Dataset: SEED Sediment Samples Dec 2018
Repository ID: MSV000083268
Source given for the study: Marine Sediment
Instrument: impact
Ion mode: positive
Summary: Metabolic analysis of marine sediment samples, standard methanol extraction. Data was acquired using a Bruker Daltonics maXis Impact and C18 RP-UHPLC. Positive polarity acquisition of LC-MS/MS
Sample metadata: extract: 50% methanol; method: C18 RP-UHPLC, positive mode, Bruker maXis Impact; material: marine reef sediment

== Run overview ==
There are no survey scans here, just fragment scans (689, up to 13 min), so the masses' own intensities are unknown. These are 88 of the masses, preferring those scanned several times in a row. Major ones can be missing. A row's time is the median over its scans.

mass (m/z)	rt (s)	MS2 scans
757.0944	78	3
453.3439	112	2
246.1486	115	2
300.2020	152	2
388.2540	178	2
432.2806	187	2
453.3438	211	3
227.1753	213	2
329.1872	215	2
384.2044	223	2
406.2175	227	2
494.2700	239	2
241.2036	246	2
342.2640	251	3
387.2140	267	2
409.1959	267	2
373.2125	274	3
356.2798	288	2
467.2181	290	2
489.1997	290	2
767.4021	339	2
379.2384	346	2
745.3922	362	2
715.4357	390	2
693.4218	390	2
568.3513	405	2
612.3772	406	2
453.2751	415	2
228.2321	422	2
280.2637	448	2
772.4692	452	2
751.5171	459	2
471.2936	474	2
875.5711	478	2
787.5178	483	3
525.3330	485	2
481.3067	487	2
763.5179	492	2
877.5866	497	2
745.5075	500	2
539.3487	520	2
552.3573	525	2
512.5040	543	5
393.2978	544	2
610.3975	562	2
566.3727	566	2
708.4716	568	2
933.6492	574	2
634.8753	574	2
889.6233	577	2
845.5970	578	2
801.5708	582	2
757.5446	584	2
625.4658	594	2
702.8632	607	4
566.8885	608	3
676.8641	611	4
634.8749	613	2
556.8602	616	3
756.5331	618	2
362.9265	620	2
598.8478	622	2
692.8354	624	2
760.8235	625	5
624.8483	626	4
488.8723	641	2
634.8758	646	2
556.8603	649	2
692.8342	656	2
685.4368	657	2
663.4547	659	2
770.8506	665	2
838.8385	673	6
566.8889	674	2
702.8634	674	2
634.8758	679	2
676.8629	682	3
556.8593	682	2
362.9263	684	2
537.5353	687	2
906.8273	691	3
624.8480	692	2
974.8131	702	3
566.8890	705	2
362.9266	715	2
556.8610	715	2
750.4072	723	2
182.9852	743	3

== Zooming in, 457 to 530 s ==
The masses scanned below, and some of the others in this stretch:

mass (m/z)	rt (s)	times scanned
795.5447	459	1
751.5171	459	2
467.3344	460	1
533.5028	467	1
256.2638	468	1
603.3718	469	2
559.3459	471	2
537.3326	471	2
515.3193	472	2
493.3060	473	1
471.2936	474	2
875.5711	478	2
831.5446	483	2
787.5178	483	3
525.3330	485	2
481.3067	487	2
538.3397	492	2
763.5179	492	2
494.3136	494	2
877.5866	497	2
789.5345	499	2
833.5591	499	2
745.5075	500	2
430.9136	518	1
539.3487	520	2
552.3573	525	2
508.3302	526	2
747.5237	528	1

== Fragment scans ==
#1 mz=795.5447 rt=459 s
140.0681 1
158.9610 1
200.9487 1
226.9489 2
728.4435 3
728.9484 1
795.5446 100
Ion formula probably C39H80NaO14+. This ion alone may not settle the call.

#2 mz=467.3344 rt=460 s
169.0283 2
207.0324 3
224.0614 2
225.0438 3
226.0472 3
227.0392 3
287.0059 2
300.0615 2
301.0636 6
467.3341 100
Reads as siloxane background ion. This scan alone may not settle the call. (p = 0.93)

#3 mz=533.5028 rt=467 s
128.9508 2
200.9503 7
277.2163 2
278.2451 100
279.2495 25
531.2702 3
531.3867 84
Ion formula probably C32H66N2NaO2+.

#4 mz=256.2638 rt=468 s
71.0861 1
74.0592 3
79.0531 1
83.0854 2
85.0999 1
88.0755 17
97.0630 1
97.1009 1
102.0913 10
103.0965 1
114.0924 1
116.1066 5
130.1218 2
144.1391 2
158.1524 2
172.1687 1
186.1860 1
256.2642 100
Likely Palmitamide, CCCCCCCCCCCCCCCC(N)=O or a close isomer (C16H33NO, [M+H]+). (p = 0.75). Likely class: Fatty Acyls.
Peak assignments: 71.0861 C5H11+ (loss of C11H23NO) | 74.0592 C3H8NO+ (loss of C13H26) | 79.0531 C6H7+ | 83.0854 C6H11+ (loss of C10H23NO) | 88.0755 C4H10NO+ (loss of C12H24) | 97.1009 C7H13+ (loss of C9H21NO) | 102.0913 C5H12NO+ (loss of C11H22) | 116.1066 C6H14NO+ (loss of C10H20) | 130.1218 C7H16NO+ (loss of C9H18) | 172.1687 C10H22NO+ (loss of C6H12) | 186.1860 C11H24NO+ (loss of C5H10) | 256.2642 C16H34NO+ (precursor)

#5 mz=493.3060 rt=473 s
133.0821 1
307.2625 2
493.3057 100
Ion formula probably C30H41N2O4+. This scan alone may not settle the call. (p = 0.76).
Peak assignments: 307.2625 C20H35O2+ (loss of C10H6N2O2) | 493.3057 C30H41N2O4+ (precursor)

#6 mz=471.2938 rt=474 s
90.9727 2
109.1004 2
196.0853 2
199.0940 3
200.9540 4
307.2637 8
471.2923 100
Ion formula probably C25H43O8+. This scan alone may not settle the call.

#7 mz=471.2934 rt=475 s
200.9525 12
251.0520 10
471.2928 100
Ion formula probably C25H43O8+. This scan alone may not settle the call.

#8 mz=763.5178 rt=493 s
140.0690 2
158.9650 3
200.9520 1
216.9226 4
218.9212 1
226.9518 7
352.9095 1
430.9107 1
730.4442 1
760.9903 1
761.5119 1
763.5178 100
Ion formula probably C38H76NaO13+. This scan alone may not settle the call.

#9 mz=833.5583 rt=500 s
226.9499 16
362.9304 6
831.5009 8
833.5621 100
Ion formula probably C42H82NaO14+. This ion alone may not settle the call.

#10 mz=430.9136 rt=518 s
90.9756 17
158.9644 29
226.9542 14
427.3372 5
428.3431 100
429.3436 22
Reads as salt cluster ion. (p = 0.85)

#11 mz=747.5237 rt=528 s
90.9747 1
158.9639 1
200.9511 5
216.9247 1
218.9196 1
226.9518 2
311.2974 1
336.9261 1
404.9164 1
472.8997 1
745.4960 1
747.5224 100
Ion formula probably C38H76NaO12+. This scan alone may not settle the call.

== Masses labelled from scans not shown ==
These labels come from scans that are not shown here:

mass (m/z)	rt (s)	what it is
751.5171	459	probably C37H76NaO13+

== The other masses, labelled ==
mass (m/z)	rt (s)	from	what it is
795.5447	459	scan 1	tentatively C39H80NaO14+
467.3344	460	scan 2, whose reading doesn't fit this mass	unknown
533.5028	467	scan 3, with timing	probably [2M+Na]+ of the molecule that gives 256.2638 (likely Palmitamide or an isomer), usually a lab contaminant
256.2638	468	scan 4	likely Palmitamide or an isomer, C16H33NO [M+H]+, usually a lab contaminant
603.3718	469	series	likely an ethoxylated polymer, in a series with steps of C2H4O
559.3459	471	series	likely an ethoxylated polymer, in a series with steps of C2H4O
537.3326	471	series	likely an ethoxylated polymer, in a series with steps of C2H4O
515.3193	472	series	likely an ethoxylated polymer, in a series with steps of C2H4O
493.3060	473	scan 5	tentatively C30H41N2O4+
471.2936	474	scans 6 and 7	tentatively C25H43O8+, in a PEG-type series, so probably a contaminant
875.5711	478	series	likely an ethoxylated polymer, in a series with steps of C2H4O
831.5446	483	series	likely an ethoxylated polymer, in a series with steps of C2H4O
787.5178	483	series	likely an ethoxylated polymer, in a series with steps of C2H4O
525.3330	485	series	likely an ethoxylated polymer, in a series with steps of C2H4O
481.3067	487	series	likely an ethoxylated polymer, in a series with steps of C2H4O
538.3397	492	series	likely an ethoxylated polymer, in a series with steps of C2H4O
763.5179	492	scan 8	tentatively C38H76NaO13+, in a PEG-type series, so probably a contaminant
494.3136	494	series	likely an ethoxylated polymer, in a series with steps of C2H4O
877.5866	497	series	likely an ethoxylated polymer, in a series with steps of C2H4O
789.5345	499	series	likely an ethoxylated polymer, in a series with steps of C2H4O
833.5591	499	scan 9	tentatively C42H82NaO14+, in a PEG-type series, so probably a contaminant
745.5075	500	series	likely an ethoxylated polymer, in a series with steps of C2H4O
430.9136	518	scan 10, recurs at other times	probably a salt cluster ion (perhaps background, or a peak's tail)
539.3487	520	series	likely an ethoxylated polymer, in a series with steps of C2H4O
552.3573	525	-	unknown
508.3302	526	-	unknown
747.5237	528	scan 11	tentatively C38H76NaO12+

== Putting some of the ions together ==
- At 468 s, 2 masses probably come from one molecule, likely Palmitamide or an isomer (C16H33NO), usually a lab contaminant: 256.2638 [M+H]+ and 533.5028 [2M+Na]+.